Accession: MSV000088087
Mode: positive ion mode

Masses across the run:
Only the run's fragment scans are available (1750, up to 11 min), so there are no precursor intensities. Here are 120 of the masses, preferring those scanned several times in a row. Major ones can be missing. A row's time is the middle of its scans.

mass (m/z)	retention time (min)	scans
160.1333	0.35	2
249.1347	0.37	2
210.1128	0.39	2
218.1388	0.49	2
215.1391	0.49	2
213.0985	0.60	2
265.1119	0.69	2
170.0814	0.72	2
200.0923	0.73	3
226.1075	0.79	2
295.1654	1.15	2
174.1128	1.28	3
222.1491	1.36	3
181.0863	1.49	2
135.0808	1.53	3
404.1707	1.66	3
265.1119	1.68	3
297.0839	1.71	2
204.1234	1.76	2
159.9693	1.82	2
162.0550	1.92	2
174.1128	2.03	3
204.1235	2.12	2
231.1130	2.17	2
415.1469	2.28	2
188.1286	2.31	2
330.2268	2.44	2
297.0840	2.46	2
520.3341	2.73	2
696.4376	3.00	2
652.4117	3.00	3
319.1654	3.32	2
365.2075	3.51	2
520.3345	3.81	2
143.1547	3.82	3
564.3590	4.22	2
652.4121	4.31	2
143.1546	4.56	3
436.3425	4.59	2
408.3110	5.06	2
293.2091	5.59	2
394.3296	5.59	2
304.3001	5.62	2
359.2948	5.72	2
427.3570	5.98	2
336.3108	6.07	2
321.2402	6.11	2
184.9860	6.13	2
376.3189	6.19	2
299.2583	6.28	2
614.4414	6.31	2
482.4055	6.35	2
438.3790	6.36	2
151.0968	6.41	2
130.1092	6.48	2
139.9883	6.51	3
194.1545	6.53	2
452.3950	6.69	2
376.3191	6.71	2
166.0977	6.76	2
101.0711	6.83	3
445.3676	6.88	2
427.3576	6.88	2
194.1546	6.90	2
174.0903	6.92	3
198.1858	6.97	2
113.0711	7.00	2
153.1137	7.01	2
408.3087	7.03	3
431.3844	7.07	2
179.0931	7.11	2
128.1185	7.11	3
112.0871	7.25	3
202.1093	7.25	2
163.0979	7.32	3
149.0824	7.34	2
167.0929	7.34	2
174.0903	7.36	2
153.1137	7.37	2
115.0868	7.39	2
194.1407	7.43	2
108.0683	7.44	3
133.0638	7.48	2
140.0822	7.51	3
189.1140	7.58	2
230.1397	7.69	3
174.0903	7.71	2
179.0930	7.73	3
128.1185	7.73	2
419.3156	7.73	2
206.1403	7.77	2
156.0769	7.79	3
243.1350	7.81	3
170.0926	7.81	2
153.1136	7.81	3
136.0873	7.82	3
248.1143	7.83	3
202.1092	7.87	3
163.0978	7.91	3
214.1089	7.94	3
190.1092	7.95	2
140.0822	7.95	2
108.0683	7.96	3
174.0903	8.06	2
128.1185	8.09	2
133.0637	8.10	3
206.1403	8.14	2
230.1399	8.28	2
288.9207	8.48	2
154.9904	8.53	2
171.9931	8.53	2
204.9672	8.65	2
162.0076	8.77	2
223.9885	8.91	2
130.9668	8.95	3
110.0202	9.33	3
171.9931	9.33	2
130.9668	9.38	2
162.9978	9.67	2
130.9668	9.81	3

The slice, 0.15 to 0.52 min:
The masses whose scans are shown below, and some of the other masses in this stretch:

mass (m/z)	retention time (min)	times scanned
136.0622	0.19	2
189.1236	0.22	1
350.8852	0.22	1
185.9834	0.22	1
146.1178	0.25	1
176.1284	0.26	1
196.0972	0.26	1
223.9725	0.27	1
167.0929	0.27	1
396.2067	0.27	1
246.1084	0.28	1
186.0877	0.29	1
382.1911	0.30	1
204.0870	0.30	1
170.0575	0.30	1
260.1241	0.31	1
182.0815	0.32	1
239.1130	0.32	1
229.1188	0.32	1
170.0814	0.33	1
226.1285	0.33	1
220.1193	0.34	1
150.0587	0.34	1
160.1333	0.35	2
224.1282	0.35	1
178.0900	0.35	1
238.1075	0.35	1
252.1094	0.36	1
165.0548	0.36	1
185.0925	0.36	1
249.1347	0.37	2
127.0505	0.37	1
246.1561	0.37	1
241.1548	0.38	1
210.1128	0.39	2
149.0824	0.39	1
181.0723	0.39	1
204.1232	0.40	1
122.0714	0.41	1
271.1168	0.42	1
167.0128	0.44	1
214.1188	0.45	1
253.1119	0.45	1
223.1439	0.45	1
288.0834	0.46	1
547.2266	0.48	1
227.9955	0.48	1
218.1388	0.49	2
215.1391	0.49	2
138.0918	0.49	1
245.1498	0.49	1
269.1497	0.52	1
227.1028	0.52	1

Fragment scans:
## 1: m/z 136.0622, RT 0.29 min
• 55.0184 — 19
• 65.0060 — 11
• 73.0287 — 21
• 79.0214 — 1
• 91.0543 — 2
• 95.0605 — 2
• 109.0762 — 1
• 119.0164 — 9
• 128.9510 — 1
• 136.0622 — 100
Tentative composition C5H6N5+.

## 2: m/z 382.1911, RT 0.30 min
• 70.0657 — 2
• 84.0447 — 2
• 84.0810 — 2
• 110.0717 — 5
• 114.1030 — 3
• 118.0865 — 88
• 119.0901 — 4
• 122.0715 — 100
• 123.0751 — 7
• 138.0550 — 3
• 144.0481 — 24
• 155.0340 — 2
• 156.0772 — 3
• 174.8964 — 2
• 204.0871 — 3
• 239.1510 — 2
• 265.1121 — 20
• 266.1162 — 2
Low-mass fragments fit 122.0715 C6H8N3+, 118.0865 C5H12NO2+, 110.0717 C5H8N3+. Tentative formulas, best first: C17H28N5O3S+ 0.30.

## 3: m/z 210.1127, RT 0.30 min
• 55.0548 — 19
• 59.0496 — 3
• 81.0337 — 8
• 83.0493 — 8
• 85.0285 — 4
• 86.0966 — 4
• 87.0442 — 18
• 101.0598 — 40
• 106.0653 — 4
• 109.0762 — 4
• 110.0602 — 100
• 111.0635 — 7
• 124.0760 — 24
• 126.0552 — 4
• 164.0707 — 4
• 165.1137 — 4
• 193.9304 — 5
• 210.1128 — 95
Ion C11H16NO3+, likely [M+H]+ of C11H15NO3; structure open. Confidence 0.78.
Peaks:
55.0548 C4H7+
81.0337 C5H5O+
83.0493 C5H7O+
87.0442 C4H7O2+
101.0598 C5H9O2+
110.0602 C6H8NO+
124.0760 C7H10NO+ loss of C4H6O2
164.0707 C9H10NO2+ loss of C2H6O
210.1128 C11H16NO3+ precursor

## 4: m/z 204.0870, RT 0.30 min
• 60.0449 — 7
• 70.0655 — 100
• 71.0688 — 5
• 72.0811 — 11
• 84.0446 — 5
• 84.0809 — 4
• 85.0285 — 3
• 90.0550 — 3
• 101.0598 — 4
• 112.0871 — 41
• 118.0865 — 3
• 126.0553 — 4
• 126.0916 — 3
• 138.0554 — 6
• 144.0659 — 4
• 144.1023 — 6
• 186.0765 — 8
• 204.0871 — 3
Ion C8H14NO5+, likely [M+H]+ of C8H13NO5; structure open. Confidence 0.83.
Peaks:
60.0449 C2H6NO+
70.0655 C4H8N+
72.0811 C4H10N+
84.0446 C4H6NO+
84.0809 C5H10N+
101.0598 C5H9O2+
138.0554 C7H8NO2+
144.0659 C6H10NO3+ loss of C2H4O2
186.0765 C8H12NO4+ loss of H2O
204.0871 C8H14NO5+ precursor

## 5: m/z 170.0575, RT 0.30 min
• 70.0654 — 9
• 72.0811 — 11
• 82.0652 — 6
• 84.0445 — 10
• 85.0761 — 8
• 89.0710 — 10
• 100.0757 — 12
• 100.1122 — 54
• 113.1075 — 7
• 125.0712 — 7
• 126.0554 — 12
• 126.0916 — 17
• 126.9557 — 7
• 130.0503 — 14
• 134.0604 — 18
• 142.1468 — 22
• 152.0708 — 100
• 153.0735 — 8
Mass differences fit H3PO4 to 72.0811. Low-mass fragments fit 126.0554 C6H8NO2+, 89.0710 C3H9N2O+, 84.0445 C4H6NO+, 82.0652 C5H8N+, 72.0811 C4H10N+, 70.0654 C4H8N+.

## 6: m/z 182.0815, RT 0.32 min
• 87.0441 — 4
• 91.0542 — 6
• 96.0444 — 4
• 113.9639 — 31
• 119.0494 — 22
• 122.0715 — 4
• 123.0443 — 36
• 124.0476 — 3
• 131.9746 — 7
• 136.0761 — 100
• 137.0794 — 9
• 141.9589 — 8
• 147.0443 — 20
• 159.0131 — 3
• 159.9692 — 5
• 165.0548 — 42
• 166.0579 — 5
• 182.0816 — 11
Level 3: C9H11NO3 | [M+H]+ | Tyrosine or isomer | NC(Cc1ccc(O)cc1)C(=O)O.
Peaks:
91.0542 C7H7+ loss of C2H5NO3
119.0494 C8H7O+ loss of CH5NO2
123.0443 C7H7O2+ loss of C2H5NO
136.0761 C8H10NO+ loss of CH2O2
147.0443 C9H7O2+ loss of H2O + NH3
165.0548 C9H9O3+ loss of NH3
182.0816 C9H12NO3+ precursor

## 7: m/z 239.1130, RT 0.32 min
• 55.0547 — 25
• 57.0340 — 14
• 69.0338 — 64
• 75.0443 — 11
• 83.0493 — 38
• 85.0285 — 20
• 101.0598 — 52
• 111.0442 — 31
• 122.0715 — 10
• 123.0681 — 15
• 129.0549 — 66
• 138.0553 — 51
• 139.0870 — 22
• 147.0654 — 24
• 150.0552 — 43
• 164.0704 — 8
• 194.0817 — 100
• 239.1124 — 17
Tentative composition C9H19O7+. Confidence 0.75.
Candidates for C9H18O7 [M+H]+, with the chance of each:
0.14 OCC(CO)OC1CC(O)C(O)C(CO)O1
0.09 2-[(2S)-2,3-dihydroxypropoxy]-6-methyloxane-3,4,5-triol, CC1OC(OCC(O)CO)C(O)C(O)C1O
0.04 glycerol 2-O-alpha-l-fucopyranoside, CC1OC(OC(CO)CO)C(O)C(O)C1O
0.73 something else
Peaks:
55.0547 C4H7+
57.0340 C3H5O+
69.0338 C4H5O+
75.0443 C3H7O2+
83.0493 C5H7O+
85.0285 C4H5O2+
101.0598 C5H9O2+
111.0442 C6H7O2+
129.0549 C6H9O3+
147.0654 C6H11O4+ loss of C3H8O3
239.1124 C9H19O7+ precursor

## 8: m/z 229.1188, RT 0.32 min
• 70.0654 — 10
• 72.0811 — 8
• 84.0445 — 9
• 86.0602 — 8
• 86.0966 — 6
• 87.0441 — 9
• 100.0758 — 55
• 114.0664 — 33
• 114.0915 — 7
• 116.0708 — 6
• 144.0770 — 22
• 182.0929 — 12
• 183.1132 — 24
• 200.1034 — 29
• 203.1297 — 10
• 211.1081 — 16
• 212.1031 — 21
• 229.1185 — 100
Tentative composition C10H17N2O4+. Confidence 0.77.
Peaks:
70.0654 C4H8N+
72.0811 C4H10N+
84.0445 C4H6NO+
86.0602 C4H8NO+
86.0966 C5H12N+
87.0441 C4H7O2+
100.0758 C5H10NO+
114.0915 C6H12NO+
183.1132 C9H15N2O2+ loss of CH2O2
211.1081 C10H15N2O3+ loss of H2O
229.1185 C10H17N2O4+ precursor

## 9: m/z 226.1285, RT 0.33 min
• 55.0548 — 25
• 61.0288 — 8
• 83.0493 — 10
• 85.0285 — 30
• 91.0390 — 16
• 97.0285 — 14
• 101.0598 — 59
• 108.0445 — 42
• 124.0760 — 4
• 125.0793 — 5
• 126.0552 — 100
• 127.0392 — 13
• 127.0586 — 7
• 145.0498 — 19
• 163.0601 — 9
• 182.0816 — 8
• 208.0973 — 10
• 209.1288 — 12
Ion formula C8H20NO6+; adduct and structure open. This scan alone may not settle the call. Confidence 0.96.
Peaks:
55.0548 C4H7+
61.0288 C2H5O2+
83.0493 C5H7O+
85.0285 C4H5O2+
91.0390 C3H7O3+
97.0285 C5H5O2+
101.0598 C5H9O2+
127.0392 C6H7O3+
145.0498 C6H9O4+
163.0601 C6H11O5+

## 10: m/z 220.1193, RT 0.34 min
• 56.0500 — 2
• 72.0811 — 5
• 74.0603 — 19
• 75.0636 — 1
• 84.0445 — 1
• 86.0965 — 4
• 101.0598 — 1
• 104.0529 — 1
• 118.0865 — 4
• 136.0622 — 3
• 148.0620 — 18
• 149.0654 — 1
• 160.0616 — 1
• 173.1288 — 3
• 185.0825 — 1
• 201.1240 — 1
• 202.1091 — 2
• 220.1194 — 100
Tentative composition C10H14N5O+. Confidence 0.81.
Peaks:
56.0500 C3H6N+
72.0811 C4H10N+
74.0603 C3H8NO+
136.0622 C5H6N5+ loss of C5H8O
148.0620 C6H6N5+ loss of C4H8O
160.0616 C7H6N5+ loss of C3H8O
185.0825 C10H9N4+ loss of H2O + NH3
202.1091 C10H12N5+ loss of H2O
220.1194 C10H14N5O+ precursor

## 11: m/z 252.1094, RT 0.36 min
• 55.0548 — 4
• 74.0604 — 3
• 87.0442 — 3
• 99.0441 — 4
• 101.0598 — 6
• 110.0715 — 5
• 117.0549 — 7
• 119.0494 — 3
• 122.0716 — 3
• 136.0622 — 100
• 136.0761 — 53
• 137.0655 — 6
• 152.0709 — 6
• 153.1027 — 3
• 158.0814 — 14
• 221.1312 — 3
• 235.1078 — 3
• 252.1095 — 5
Tentatively Deoxyadenosine, Nc1ncnc2c1ncn2C1CC(O)C(CO)O1 or a related isomer (C10H13N5O3, [M+H]+). Confidence 0.65.
Candidates for C10H13N5O3 [M+H]+, with the chance of each:
0.36 Deoxyadenosine, Nc1ncnc2c1ncn2C1CC(O)C(CO)O1
0.64 something else
Peaks:
101.0598 C5H9O2+
110.0715 C5H8N3+
117.0549 C5H9O3+
136.0622 C5H6N5+
136.0761 C8H10NO+
152.0709 C8H10NO2+
158.0814 C7H12NO3+ loss of C3H2N4
252.1095 C10H14N5O3+ precursor

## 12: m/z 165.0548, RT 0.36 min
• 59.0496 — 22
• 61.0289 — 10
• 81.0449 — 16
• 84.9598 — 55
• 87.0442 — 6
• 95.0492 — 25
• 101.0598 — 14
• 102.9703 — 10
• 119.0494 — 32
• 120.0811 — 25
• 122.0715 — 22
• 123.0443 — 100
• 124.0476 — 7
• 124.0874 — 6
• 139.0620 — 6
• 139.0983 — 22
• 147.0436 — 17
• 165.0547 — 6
Appears at about the same time as scan 6, and together they fit one molecule, C9H11NO3, as [M+H]+ there and [M+H-NH3]+ here. From this scan alone: Mass differences fit H2O to 147.0436, C2H2O to 123.0443, CH2O2 to 119.0494. Low-mass fragments fit 123.0443 C7H7O2+, 101.0598 C5H9O2+, 95.0492 C6H7O+, 87.0442 C4H7O2+, 59.0496 C3H7O+.

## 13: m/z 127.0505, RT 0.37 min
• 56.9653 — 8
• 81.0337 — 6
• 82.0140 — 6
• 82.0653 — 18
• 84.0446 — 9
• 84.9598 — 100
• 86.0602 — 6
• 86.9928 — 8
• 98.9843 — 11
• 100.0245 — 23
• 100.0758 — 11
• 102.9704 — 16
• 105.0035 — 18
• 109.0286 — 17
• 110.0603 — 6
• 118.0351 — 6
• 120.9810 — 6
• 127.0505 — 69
Tentative composition C5H7N2O2+. This scan alone may not settle the call. Some main peaks are unassigned, so the spectrum may be mixed.

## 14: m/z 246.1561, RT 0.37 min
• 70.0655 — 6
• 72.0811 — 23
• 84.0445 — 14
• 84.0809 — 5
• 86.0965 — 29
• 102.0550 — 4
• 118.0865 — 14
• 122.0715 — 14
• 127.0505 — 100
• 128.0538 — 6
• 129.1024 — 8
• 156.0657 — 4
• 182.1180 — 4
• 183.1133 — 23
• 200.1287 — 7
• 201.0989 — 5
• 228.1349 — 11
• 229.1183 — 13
Tentative composition C9H20N5O3+. This spectrum alone may not be enough to confirm it. Confidence 0.76.
Peaks:
70.0655 C4H8N+
72.0811 C4H10N+
84.0445 C4H6NO+
84.0809 C5H10N+
86.0965 C5H12N+
102.0550 C4H8NO2+
118.0865 C5H12NO2+
122.0715 C6H8N3+
127.0505 C5H7N2O2+
129.1024 C6H13N2O+
156.0657 C7H10NO3+ loss of C2H10N4
201.0989 C7H13N4O3+ loss of C2H7N

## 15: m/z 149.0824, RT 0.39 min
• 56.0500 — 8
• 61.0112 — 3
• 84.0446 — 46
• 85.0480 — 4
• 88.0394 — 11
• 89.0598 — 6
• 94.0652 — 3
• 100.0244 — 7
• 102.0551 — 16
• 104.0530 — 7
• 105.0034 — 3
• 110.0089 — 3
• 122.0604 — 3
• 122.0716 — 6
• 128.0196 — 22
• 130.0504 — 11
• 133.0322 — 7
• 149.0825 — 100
Tentative composition C7H9N4+. This ion alone may not settle the call. Some main peaks are unassigned, so the spectrum may be mixed.

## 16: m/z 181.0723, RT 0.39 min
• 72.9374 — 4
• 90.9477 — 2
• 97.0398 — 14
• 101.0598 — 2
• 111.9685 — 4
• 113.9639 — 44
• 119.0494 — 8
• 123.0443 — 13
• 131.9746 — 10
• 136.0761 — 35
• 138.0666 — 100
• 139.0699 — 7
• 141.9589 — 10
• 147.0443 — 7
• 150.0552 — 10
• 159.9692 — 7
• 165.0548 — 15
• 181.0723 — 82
Ion C7H9N4O2+, likely [M+H]+ of C7H8N4O2; structure open.

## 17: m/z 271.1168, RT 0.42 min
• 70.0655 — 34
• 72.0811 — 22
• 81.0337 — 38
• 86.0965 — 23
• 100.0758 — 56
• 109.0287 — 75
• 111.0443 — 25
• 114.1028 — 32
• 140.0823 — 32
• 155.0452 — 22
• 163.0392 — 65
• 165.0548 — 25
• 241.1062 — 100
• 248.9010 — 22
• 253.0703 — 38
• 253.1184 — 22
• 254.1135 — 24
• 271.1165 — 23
Ion formula C12H16N4NaO2+; adduct and structure open. This ion alone may not settle the call. Confidence 0.95.
Peaks:
70.0655 C4H8N+
72.0811 C4H10N+
81.0337 C5H5O+
86.0965 C5H12N+
100.0758 C5H10NO+
109.0287 C6H5O2+
111.0443 C6H7O2+
114.1028 C5H12N3+
140.0823 C6H10N3O+
155.0452 C7H6N3Na+•
165.0548 C10H8NNa+•
241.1062 C11H14N4NaO+ loss of CH2O
254.1135 C12H15N4NaO+•
271.1165 C12H16N4NaO2+ precursor

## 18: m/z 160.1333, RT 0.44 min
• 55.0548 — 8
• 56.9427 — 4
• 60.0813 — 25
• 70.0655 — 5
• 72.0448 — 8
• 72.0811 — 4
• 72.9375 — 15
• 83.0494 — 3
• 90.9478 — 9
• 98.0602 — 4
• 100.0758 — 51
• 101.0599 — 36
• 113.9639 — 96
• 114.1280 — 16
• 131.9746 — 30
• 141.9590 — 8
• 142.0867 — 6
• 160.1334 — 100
Ion formula C8H18NO2+; adduct and structure open.

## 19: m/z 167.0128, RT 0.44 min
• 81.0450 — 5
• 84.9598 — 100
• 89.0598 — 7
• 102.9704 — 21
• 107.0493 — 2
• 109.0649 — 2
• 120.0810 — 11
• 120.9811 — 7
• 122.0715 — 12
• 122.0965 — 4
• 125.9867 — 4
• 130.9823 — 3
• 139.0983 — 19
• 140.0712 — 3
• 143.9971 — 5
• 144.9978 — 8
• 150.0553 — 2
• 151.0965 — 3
Reads as inorganic or metal-containing ion. Confidence 0.80.

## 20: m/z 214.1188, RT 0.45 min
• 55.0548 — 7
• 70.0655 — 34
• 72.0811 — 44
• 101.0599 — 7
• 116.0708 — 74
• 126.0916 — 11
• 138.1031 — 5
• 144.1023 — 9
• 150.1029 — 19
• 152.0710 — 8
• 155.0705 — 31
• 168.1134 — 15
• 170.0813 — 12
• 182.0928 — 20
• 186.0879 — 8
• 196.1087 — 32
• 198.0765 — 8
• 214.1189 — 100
Ion C9H16N3O3+, likely [M+H]+ of C9H15N3O3; structure open. Confidence 0.90.
Candidates for C9H15N3O3 [M+H]+, with the chance of each:
0.10 CC(C)C(NC(=O)C=CC(=N)N)C(=O)O (in silico)
0.90 something else
Peaks:
55.0548 C4H7+
70.0655 C4H8N+
72.0811 C4H10N+
101.0599 C5H9O2+
116.0708 C5H10NO2+ loss of C4H6N2O
126.0916 C7H12NO+ loss of C2H4N2O2
138.1031 C7H12N3+ loss of C2H4O3
144.1023 C7H14NO2+ loss of C2H2N2O
150.1029 C8H12N3+ loss of CH2O2 + H2O
152.0710 C8H10NO2+ loss of CH6N2O
155.0705 C8H11O3+ loss of CH5N3
168.1134 C8H14N3O+ loss of CH2O2
170.0813 C8H12NO3+ loss of CH4N2
182.0928 C8H12N3O2+ loss of CH4O
186.0879 C7H12N3O3+ loss of C2H4
196.1087 C9H14N3O2+ loss of H2O
214.1189 C9H16N3O3+ precursor

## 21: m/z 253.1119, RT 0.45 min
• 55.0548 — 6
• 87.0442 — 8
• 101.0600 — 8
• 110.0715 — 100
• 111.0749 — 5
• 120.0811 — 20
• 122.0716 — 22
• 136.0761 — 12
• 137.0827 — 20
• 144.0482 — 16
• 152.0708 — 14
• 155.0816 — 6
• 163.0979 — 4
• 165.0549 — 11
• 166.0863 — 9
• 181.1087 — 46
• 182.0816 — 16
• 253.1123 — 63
Low-mass fragments fit 137.0827 C6H9N4+, 136.0761 C8H10NO+, 122.0716 C6H8N3+, 120.0811 C8H10N+, 110.0715 C5H8N3+, 101.0600 C5H9O2+, 87.0442 C4H7O2+, 55.0548 C4H7+. Tentative formulas, best first: C11H17N4OS+ 0.50.

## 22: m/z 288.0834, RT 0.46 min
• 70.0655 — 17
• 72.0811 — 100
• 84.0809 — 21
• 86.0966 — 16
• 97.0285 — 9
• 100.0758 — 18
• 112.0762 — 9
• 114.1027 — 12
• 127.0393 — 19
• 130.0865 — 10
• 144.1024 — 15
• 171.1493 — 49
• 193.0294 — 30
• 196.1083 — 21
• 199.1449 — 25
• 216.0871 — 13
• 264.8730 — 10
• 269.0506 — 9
Low-mass fragments fit 144.1024 C7H14NO2+, 130.0865 C6H12NO2+, 127.0393 C6H7O3+, 114.1027 C5H12N3+, 112.0762 C6H10NO+, 100.0758 C5H10NO+, 97.0285 C5H5O2+, 86.0966 C5H12N+, 84.0809 C5H10N+, 72.0811 C4H10N+, 70.0655 C4H8N+.

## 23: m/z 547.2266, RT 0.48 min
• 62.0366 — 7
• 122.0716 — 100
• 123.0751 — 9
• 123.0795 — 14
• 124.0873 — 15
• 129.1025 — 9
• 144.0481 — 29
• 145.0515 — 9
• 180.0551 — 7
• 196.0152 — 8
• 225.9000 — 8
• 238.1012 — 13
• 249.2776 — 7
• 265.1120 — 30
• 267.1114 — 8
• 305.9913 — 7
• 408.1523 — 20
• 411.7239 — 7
Low-mass fragments fit 129.1025 C6H13N2O+, 124.0873 C6H10N3+, 122.0716 C6H8N3+.

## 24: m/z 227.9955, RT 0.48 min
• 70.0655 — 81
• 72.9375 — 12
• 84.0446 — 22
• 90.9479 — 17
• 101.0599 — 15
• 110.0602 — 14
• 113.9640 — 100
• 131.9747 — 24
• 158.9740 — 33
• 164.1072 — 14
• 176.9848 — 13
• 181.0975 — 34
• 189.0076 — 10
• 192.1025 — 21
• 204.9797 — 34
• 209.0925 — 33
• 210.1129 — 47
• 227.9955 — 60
No confident match or formula.

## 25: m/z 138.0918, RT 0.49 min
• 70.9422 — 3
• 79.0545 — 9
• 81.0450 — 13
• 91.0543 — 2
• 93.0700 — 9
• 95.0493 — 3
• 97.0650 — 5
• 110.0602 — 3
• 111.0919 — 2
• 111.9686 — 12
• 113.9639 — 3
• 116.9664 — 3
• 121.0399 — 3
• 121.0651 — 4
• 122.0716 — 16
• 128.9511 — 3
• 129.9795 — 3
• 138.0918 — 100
Tentative composition C8H12NO+. This scan alone may not settle the call.

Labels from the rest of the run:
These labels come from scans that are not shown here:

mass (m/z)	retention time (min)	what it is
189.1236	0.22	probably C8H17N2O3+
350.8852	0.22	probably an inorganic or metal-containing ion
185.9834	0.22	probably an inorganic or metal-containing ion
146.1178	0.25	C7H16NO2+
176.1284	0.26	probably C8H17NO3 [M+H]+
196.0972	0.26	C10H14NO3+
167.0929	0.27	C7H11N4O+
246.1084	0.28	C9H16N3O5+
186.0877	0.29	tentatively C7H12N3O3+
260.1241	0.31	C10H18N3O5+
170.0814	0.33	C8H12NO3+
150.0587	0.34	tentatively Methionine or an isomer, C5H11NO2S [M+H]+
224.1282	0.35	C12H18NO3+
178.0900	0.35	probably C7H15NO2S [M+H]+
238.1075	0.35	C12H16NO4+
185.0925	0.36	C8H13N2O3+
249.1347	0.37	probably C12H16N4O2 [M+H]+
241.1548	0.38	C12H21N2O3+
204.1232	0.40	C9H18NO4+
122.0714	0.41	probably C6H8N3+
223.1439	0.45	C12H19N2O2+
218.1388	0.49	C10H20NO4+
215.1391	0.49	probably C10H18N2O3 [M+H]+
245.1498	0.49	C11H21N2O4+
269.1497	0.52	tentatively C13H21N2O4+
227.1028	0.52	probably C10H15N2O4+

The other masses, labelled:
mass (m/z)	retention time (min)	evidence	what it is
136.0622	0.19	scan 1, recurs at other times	tentatively C5H6N5+ (perhaps background, or a peak's tail)
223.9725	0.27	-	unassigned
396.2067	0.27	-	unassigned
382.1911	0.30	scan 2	unassigned
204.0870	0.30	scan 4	probably C8H13NO5 [M+H]+
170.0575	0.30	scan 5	unassigned
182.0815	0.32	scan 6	tentatively Tyrosine or an isomer, C9H11NO3 [M+H]+
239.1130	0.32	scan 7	tentatively C9H19O7+
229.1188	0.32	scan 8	tentatively C10H17N2O4+
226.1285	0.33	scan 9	probably C8H20NO6+
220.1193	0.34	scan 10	tentatively C10H14N5O+
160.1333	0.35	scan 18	probably C8H18NO2+
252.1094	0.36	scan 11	tentatively Deoxyadenosine or an isomer, C10H13N5O3 [M+H]+
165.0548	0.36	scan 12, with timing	probably [M+H-NH3]+ of the molecule that gives 182.0815 (tentatively Tyrosine or an isomer)
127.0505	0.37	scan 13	tentatively C5H7N2O2+ (the spectrum may be mixed)
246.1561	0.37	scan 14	tentatively C9H20N5O3+
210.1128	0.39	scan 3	probably C11H15NO3 [M+H]+
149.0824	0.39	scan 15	tentatively C7H9N4+ (the spectrum may be mixed)
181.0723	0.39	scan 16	probably C7H8N4O2 [M+H]+
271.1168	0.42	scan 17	probably C12H16N4NaO2+
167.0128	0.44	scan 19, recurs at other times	probably an inorganic or metal-containing ion (perhaps background, or a peak's tail)
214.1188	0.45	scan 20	probably C9H15N3O3 [M+H]+
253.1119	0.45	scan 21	unassigned
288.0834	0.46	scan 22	unassigned
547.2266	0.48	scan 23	unassigned
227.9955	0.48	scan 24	unassigned
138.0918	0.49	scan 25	tentatively C8H12NO+

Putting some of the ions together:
- At 0.32 min, 2 masses probably come from one molecule, tentatively Tyrosine or an isomer (C9H11NO3): 182.0815 [M+H]+ and 165.0548 [M+H-NH3]+.